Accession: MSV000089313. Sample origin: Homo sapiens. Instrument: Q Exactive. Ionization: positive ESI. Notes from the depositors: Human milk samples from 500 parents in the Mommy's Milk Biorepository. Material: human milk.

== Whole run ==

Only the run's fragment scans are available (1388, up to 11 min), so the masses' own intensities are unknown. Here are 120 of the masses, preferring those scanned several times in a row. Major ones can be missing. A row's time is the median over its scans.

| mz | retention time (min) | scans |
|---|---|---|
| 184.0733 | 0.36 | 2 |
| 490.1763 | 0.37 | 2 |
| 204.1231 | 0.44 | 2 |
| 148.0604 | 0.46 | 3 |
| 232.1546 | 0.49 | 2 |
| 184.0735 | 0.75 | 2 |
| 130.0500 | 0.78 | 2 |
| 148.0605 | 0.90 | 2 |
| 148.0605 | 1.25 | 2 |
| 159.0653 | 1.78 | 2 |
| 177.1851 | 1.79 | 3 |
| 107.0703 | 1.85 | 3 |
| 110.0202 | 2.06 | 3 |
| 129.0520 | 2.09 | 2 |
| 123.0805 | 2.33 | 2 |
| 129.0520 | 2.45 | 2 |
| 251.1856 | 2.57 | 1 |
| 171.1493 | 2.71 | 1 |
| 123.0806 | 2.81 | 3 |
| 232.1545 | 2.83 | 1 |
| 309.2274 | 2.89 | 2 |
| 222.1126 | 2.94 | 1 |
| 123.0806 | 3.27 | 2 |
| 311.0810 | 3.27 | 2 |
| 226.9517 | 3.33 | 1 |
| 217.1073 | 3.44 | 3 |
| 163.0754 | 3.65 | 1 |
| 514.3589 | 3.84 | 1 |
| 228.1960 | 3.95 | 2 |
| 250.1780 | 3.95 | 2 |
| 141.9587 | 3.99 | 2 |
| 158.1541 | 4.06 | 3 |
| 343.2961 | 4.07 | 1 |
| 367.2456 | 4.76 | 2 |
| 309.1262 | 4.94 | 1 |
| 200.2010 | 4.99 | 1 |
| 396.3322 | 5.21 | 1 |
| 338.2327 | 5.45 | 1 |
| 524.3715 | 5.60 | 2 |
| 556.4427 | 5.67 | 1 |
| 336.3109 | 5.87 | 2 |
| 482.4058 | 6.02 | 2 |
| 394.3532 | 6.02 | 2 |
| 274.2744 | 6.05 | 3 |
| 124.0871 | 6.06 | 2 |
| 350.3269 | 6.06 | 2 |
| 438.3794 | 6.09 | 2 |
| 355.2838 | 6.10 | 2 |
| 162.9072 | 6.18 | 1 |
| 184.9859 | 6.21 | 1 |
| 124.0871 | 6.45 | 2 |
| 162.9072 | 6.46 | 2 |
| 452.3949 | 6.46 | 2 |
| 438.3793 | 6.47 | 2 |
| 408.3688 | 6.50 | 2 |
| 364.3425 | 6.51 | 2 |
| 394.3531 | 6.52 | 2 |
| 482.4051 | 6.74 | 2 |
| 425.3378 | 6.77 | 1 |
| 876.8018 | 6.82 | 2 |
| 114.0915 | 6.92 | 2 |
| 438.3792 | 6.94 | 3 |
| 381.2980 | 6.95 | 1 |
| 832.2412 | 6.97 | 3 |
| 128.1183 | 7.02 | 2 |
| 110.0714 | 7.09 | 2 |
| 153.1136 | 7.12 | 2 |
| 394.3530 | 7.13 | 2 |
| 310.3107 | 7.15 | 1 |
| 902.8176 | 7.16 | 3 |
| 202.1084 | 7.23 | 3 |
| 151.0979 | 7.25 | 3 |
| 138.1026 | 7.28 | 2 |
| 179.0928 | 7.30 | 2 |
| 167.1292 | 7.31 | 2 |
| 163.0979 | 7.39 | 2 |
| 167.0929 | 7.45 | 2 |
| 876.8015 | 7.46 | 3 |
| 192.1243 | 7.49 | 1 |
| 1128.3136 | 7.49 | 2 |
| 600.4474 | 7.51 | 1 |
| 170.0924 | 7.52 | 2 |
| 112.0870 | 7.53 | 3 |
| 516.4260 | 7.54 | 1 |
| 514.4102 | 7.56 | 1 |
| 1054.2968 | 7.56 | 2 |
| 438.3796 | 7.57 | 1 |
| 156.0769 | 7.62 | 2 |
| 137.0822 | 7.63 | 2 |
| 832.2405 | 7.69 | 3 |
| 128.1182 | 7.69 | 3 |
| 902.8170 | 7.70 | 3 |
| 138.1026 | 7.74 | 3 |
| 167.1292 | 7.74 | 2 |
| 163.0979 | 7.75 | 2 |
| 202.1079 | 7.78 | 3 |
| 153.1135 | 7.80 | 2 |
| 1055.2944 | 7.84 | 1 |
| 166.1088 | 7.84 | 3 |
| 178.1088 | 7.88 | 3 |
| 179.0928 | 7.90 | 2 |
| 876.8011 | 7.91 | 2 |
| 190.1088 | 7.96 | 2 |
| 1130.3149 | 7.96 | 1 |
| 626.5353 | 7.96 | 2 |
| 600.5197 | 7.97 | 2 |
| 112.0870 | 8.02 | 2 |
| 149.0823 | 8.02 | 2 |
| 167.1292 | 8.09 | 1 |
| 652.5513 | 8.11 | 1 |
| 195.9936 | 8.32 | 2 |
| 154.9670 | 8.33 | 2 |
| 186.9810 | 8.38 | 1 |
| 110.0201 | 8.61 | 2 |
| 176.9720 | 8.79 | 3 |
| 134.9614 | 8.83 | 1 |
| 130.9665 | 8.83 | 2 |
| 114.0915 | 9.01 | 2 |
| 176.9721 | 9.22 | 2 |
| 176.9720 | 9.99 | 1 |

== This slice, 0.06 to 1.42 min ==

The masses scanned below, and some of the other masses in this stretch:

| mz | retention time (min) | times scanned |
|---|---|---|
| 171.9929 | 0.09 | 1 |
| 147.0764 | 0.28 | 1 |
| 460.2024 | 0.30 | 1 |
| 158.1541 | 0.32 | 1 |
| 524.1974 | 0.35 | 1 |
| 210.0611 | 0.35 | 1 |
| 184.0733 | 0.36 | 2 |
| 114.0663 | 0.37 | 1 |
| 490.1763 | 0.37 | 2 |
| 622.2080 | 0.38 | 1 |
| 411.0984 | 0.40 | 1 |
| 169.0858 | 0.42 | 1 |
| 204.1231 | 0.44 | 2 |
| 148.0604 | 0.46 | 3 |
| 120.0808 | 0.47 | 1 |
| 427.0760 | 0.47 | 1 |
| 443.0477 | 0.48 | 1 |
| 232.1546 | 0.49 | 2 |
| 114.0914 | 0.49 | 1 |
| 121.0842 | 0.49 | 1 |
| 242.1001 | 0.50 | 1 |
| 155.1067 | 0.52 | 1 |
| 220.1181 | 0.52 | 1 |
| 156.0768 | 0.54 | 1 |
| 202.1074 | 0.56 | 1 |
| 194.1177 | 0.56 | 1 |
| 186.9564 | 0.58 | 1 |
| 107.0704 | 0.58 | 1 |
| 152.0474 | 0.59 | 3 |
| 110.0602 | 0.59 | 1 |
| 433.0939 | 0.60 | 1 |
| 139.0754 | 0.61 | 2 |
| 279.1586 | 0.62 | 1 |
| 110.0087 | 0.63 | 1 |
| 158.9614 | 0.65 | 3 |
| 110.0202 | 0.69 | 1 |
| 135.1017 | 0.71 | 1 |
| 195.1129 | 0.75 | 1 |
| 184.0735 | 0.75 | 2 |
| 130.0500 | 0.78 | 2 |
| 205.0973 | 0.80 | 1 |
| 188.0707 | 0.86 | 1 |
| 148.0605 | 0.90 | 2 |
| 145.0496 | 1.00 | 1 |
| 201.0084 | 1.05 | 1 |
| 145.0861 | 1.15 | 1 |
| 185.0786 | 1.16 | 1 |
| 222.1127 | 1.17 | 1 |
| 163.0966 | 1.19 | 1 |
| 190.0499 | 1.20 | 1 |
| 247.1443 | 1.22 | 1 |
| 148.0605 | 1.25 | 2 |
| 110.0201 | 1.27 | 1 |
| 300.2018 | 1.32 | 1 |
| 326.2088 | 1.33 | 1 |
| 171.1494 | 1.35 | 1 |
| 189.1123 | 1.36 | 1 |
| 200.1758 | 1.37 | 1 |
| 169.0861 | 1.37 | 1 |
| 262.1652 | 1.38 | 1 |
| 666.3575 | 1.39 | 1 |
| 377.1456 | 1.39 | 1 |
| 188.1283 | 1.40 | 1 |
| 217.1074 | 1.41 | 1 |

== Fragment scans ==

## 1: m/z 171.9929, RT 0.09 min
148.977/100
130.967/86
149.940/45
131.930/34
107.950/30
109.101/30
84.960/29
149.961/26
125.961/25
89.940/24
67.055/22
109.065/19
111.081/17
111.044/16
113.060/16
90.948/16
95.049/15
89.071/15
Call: Likely inorganic or metal-containing ion. (p = 0.80)

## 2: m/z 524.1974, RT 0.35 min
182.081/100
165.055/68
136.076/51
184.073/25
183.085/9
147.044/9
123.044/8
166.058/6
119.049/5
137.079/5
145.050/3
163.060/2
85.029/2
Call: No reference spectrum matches. No confident formula. Low-mass fragments fit 136.076 C8H10NO+, 123.044 C7H7O2+. Often a marker: 136.076 (tyrosine immonium); isomers are possible.

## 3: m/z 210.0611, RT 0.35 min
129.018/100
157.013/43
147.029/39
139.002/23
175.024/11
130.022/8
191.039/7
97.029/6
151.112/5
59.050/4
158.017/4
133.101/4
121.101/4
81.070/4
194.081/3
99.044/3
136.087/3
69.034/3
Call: [M+NH4]+ of C6H8O7, probably Citric acid, O=C(O)CC(O)(CC(=O)O)C(=O)O. (p = 0.89).
Peak assignments: 175.024 C6H7O6+ (loss of H2O + NH3) | 157.013 C6H5O5+ (loss of 2 H2O + NH3) | 147.029 C5H7O5+ (loss of CH5NO2) | 129.018 C5H5O4+ | 97.029 C5H5O2+ | 59.050 C3H7O+
Structure candidates for C6H8O7 [M+NH4]+, most likely first: 89% Citric acid, O=C(O)CC(O)(CC(=O)O)C(=O)O | 11% not listed

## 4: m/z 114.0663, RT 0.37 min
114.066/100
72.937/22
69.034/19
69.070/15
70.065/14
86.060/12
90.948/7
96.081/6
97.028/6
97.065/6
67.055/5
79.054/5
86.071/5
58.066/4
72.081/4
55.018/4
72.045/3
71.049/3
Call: Ion formula probably C4H8N3O+.

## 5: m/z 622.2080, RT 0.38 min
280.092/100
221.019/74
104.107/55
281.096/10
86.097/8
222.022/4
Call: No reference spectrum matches. No confident formula. Low-mass fragments fit 104.107 C5H14NO+, 86.097 C5H12N+. Often a marker: 104.107 (choline); isomers are possible.

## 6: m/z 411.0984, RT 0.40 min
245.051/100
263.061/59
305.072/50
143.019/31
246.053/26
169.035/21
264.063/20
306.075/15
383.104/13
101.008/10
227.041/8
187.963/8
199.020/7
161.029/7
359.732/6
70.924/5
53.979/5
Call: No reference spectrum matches. Ranked ion formulas (unconfirmed): C19H20N2NaO5S+ 0.09. Precursor loses CO to 383.104.

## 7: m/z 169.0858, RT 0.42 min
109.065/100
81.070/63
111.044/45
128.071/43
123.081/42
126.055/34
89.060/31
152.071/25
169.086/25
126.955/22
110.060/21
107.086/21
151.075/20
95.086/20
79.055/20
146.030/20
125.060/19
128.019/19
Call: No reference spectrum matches. No confident formula. Precursor loses H2O to 151.075, CH2O2 to 123.081, C2H4O2 to 109.065, C2H2O3 to 95.086. Low-mass fragments fit 151.075 C9H11O2+, 128.071 C6H10NO2+, 126.055 C6H8NO2+, 125.060 C7H9O2+, 123.081 C8H11O+, 111.044 C6H7O2+, 110.060 C6H8NO+, 109.065 C7H9O+, 107.086 C8H11+, 95.086 C7H11+, 89.060 C4H9O2+, 81.070 C6H9+, 79.055 C6H7+. Often a marker: 89.060 (polyethylene glycol unit); isomers are possible.

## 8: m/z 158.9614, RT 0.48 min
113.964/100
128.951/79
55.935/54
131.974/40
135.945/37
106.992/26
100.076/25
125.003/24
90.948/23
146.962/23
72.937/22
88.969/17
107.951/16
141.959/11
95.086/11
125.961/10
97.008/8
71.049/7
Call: Likely salt cluster ion. (p = 0.80)

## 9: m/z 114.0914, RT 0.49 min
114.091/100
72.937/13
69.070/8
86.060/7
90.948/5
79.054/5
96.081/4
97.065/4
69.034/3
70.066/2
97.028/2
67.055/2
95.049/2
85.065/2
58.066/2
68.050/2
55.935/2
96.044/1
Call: Ion C6H12NO+, likely [M+H]+ of C6H11NO; structure open. (p = 0.79).
Peak assignments: 114.091 precursor | 97.065 C6H9O+ (loss of NH3) | 96.081 C6H10N+ (loss of H2O) | 86.060 C4H8NO+ (loss of C2H4) | 85.065 C5H9O+ (loss of CH3N) | 79.054 C6H7+ (loss of H2O + NH3) | 70.066 C4H8N+ (loss of C2H4O) | 69.070 C5H9+ (loss of CH3NO) | 69.034 C4H5O+ (loss of C2H7N) | 68.050 C4H6N+ (loss of C2H6O) | 67.055 C5H7+ (loss of CH5NO) | 58.066 C3H8N+ (loss of C3H4O)
Structure candidates for C6H11NO [M+H]+, most likely first: 13% Caprolactam, OC1=NCCCCC1 | 5% 3-iminohexan-2-one, CCCC(=N)C(C)=O | 82% not listed

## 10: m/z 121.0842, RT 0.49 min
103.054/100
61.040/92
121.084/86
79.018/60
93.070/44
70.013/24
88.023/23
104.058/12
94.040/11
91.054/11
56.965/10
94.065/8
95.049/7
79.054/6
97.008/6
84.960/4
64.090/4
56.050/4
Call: Composition C8H10N+; not identified further. The selected precursor is its M+1 isotope peak.

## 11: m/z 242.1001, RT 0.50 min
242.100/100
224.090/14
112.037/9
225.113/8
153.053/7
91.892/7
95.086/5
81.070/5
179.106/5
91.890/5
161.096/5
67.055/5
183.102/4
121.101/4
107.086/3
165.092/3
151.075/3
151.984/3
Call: Ion formula probably C9H17NNaO5+.

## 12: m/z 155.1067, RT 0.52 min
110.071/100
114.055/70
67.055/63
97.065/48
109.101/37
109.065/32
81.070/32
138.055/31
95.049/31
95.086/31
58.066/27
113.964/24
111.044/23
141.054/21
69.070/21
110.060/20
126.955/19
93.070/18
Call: Composition C9H15O2+; not identified further.

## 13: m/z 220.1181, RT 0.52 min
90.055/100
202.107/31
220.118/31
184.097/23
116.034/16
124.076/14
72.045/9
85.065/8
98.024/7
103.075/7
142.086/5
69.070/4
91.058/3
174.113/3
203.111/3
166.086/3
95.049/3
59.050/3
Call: Level 2: pantothenic acid | C9H17NO5 | [M+H]+ | CC(C)(CO)C(O)C(=O)NCCC(=O)O.
Peak assignments: 220.118 precursor | 202.107 C9H16NO4+ (loss of H2O) | 184.097 C9H14NO3+ (loss of 2 H2O) | 174.113 C8H16NO3+ (loss of CH2O2) | 166.086 C9H12NO2+ (loss of 3 H2O) | 142.086 C7H12NO2+ (loss of C2H6O3) | 124.076 C7H10NO+ | 116.034 C4H6NO3+ | 103.075 C5H11O2+ | 98.024 C4H4NO2+ | 95.049 C6H7O+ | 90.055 C3H8NO2+ | 85.065 C5H9O+ | 72.045 C3H6NO+ | 69.070 C5H9+ | 59.050 C3H7O+

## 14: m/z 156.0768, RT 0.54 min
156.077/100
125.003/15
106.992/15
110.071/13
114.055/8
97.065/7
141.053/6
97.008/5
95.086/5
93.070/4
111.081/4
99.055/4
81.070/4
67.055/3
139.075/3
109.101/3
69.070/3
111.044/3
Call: Ion C6H10N3O2+, likely [M+H]+ of C6H9N3O2; structure open.

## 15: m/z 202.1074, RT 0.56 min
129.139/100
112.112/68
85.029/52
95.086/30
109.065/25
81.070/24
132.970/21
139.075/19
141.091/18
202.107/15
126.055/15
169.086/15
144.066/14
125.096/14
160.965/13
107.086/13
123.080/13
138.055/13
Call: Ion formula probably C9H16NO4+. (p = 0.70).
Peak assignments: 202.107 precursor | 144.066 C6H10NO3+ (loss of C3H6O) | 141.091 C8H13O2+ (loss of CH3NO2) | 139.075 C8H11O2+ (loss of CH5NO2) | 138.055 C7H8NO2+ | 126.055 C6H8NO2+ (loss of C3H8O2) | 125.096 C8H13O+ (loss of CH3NO3) | 123.080 C8H11O+ (loss of CH5NO3) | 112.112 C7H14N+ (loss of C2H2O4) | 109.065 C7H9O+ (loss of C2H7NO3) | 107.086 C8H11+ (loss of CH5NO4) | 95.086 C7H11+ | 85.029 C4H5O2+ | 81.070 C6H9+

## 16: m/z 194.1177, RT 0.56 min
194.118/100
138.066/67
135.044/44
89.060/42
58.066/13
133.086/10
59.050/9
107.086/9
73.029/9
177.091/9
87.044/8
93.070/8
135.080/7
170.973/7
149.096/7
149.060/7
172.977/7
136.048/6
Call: Composition C11H16NO2+; not identified further. (p = 0.96).
Peak assignments: 194.118 precursor | 177.091 C11H13O2+ (loss of NH3) | 149.096 C10H13O+ (loss of CH3NO) | 149.060 C9H9O2+ (loss of C2H7N) | 135.080 C9H11O+ (loss of C2H5NO) | 135.044 C8H7O2+ (loss of C3H9N) | 107.086 C8H11+ (loss of C3H5NO2) | 93.070 C7H9+ | 87.044 C4H7O2+ | 73.029 C3H5O2+ | 59.050 C3H7O+ | 58.066 C3H8N+

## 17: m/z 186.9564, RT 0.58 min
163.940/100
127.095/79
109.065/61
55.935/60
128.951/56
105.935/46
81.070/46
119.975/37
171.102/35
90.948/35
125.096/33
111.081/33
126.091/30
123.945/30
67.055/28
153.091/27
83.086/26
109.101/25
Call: Probably not a sample metabolite as such: iron adduct ion, FeC4H5NO4+. A better scan would help confirm this. (p = 0.86)

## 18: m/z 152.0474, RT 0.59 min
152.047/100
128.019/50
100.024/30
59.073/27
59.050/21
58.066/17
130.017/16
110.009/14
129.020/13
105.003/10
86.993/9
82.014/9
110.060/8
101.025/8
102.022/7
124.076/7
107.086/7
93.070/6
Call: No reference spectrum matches. No confident formula. Low-mass fragments fit 59.050 C3H7O+, 58.066 C3H8N+.

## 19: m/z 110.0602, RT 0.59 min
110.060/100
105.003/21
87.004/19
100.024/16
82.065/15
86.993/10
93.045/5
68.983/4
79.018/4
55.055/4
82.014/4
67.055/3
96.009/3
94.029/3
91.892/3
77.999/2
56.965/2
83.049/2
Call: Composition C6H8NO+; not identified further. A better scan would help confirm this.

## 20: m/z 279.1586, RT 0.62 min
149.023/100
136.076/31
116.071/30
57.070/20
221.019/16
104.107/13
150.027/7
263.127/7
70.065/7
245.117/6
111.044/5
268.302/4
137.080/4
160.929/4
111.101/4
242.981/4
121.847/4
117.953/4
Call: Ion C16H23O4+, likely [M+H]+ of C16H22O4; structure open. (p = 0.76). Likely class: Benzene and substituted derivatives. A better scan would help confirm this.
Peak assignments: 263.127 C15H19O4+ (loss of CH4) | 245.117 C15H17O3+ | 149.023 C8H5O3+ | 111.044 C6H7O2+ | 57.070 C4H9+
Structure candidates for C16H22O4 [M+H]+, most likely first: 27% Dibutyl phthalate, CCCCOC(=O)c1ccccc1C(=O)OCCCC | 12% O=C1CCC2(CC1)OOC1(O2)C2CC3CC(C2)CC1C3 | 3% Diisobutyl phthalate, CC(C)COC(=O)c1ccccc1C(=O)OCC(C)C | 58% not listed

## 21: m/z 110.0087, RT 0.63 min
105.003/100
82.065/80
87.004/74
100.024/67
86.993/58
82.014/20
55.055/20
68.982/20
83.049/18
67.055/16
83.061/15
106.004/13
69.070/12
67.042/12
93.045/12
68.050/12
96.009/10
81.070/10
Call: Probably not a sample metabolite as such: magnesium adduct ion, MgC3H4NO2+. (p = 0.79)

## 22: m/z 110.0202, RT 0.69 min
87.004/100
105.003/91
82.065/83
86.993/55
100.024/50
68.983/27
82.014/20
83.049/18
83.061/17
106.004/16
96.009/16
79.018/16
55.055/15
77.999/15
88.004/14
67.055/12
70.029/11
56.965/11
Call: Likely inorganic or metal-containing ion. (p = 0.65)

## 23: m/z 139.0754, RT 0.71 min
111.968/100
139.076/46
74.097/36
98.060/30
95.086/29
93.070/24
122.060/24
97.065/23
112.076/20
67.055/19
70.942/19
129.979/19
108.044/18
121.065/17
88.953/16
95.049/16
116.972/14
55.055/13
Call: Ion C8H11O2+, likely [M+H]+ of C8H10O2; structure open.

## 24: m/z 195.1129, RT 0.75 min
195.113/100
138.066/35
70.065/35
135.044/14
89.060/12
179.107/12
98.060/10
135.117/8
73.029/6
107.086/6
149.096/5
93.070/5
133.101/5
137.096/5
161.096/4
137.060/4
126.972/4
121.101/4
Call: Ion formula probably C10H15N2O2+. (p = 0.53).
Peak assignments: 195.113 precursor | 137.096 C9H13O+ (loss of CH2N2O) | 137.060 C8H9O2+ (loss of C2H6N2) | 135.044 C8H7O2+ (loss of C2H8N2) | 121.101 C9H13+ (loss of CH2N2O2) | 107.086 C8H11+ (loss of C2H4N2O2) | 98.060 C5H8NO+ (loss of C5H7NO) | 93.070 C7H9+ | 73.029 C3H5O2+ | 70.065 C4H8N+
Structure candidates for C10H14N2O2 [M+H]+, most likely first: 21% O=C1C2CCCN2C(=O)C2CCCN12 | 79% not listed

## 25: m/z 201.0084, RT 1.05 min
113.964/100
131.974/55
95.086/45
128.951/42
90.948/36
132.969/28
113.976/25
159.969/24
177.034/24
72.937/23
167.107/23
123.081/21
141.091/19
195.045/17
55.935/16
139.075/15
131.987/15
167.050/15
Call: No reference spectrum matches. No confident formula.

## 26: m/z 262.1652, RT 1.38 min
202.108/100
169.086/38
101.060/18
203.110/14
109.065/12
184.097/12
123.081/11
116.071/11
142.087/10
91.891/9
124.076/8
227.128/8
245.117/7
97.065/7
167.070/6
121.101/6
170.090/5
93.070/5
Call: Ion formula probably C12H24NO5+. (p = 0.57).
Peak assignments: 227.128 C12H19O4+ (loss of H2O + NH3) | 202.108 C9H16NO4+ (loss of C3H8O) | 184.097 C9H14NO3+ | 169.086 C9H13O3+ | 167.070 C9H11O3+ | 142.087 C7H12NO2+ | 124.076 C7H10NO+ | 123.081 C8H11O+ | 121.101 C9H13+ | 116.071 C5H10NO2+ | 109.065 C7H9O+ | 101.060 C5H9O2+ | 97.065 C6H9O+ | 93.070 C7H9+

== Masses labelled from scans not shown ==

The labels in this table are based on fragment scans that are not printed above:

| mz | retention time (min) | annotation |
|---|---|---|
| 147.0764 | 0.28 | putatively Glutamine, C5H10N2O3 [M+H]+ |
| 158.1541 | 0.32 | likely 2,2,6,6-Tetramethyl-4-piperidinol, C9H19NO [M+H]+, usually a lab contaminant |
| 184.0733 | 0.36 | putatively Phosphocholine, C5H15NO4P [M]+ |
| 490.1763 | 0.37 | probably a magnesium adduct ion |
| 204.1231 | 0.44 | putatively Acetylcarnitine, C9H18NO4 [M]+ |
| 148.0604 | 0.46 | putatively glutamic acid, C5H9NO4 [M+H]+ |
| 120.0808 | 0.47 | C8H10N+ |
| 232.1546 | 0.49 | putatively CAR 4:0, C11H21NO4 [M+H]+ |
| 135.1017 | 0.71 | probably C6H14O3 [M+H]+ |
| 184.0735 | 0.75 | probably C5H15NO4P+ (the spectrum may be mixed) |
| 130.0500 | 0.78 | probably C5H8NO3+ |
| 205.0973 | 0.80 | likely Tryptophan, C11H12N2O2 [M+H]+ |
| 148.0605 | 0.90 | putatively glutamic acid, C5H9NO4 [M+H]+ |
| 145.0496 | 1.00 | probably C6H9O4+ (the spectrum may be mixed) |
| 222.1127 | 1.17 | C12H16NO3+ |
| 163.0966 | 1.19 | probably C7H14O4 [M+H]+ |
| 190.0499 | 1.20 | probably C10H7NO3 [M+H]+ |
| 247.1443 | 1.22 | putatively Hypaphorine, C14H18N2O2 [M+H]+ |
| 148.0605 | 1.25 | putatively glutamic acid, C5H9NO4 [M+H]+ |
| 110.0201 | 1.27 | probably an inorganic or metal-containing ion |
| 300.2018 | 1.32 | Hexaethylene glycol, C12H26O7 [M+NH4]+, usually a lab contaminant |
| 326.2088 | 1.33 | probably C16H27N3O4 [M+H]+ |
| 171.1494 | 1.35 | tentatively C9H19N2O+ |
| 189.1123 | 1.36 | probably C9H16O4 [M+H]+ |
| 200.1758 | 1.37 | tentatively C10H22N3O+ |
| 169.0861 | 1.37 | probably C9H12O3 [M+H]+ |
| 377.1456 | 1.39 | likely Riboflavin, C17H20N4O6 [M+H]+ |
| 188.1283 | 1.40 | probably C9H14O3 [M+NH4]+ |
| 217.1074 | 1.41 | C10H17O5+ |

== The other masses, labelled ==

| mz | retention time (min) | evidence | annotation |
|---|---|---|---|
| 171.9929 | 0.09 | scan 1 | probably an inorganic or metal-containing ion |
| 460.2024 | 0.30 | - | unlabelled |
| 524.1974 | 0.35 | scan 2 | unlabelled |
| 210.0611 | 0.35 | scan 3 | likely Citric acid, C6H8O7 [M+NH4]+ |
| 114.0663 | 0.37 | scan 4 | tentatively C4H8N3O+ |
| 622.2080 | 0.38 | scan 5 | unlabelled |
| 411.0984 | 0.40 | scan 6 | unlabelled |
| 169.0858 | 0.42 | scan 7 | unlabelled |
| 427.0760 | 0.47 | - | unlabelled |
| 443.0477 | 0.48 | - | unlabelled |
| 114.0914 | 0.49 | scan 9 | probably C6H11NO [M+H]+ |
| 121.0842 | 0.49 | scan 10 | perhaps an isotope peak of C8H10N+ |
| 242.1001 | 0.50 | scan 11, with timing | probably [M+Na]+ of the molecule that gives 220.1181 (putatively pantothenic acid) |
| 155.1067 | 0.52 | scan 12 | probably C9H15O2+ |
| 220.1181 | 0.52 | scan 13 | putatively pantothenic acid, C9H17NO5 [M+H]+ |
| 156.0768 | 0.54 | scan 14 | probably C6H9N3O2 [M+H]+ |
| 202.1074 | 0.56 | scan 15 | tentatively C9H16NO4+ |
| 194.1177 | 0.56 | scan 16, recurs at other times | C11H16NO2+ (perhaps background, or a peak's tail) |
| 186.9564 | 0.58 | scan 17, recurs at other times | probably an iron adduct ion (perhaps background, or a peak's tail) |
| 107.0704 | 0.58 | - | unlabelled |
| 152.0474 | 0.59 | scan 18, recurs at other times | unlabelled (perhaps background, or a peak's tail) |
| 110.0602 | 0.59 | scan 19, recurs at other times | probably C6H8NO+ (perhaps background, or a peak's tail) |
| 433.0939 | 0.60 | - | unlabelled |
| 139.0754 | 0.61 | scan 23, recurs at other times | probably C8H10O2 [M+H]+ (perhaps background, or a peak's tail) |
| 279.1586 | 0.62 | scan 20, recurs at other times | probably C16H22O4 [M+H]+ (perhaps background, or a peak's tail) |
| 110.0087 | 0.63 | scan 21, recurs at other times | probably a magnesium adduct ion (perhaps background, or a peak's tail) |
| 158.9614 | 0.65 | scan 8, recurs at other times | probably a salt cluster ion (perhaps background, or a peak's tail) |
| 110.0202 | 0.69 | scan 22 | probably an inorganic or metal-containing ion |
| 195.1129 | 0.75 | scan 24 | tentatively C10H15N2O2+ |
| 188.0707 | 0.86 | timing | probably [M+H-NH3]+ of the molecule that gives 205.0973 (likely Tryptophan) |
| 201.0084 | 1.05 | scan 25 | unlabelled |
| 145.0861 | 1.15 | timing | probably [M+H-H2O]+ of the molecule that gives 163.0966 (C7H14O4) |
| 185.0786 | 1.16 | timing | probably [M+Na]+ of the molecule that gives 163.0966 (C7H14O4) |
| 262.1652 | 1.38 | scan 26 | tentatively C12H24NO5+ |
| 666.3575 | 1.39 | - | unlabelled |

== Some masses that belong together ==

- At 0.52 min, 2 masses probably come from one molecule, putatively pantothenic acid (C9H17NO5): 220.1181 [M+H]+ and 242.1001 [M+Na]+.
- At 0.80 min, 2 masses probably come from one molecule, likely Tryptophan (C11H12N2O2): 205.0973 [M+H]+ and 188.0707 [M+H-NH3]+.
- At 1.19 min, 3 masses probably come from one molecule, C7H14O4: 163.0966 [M+H]+, 185.0786 [M+Na]+ and 145.0861 [M+H-H2O]+.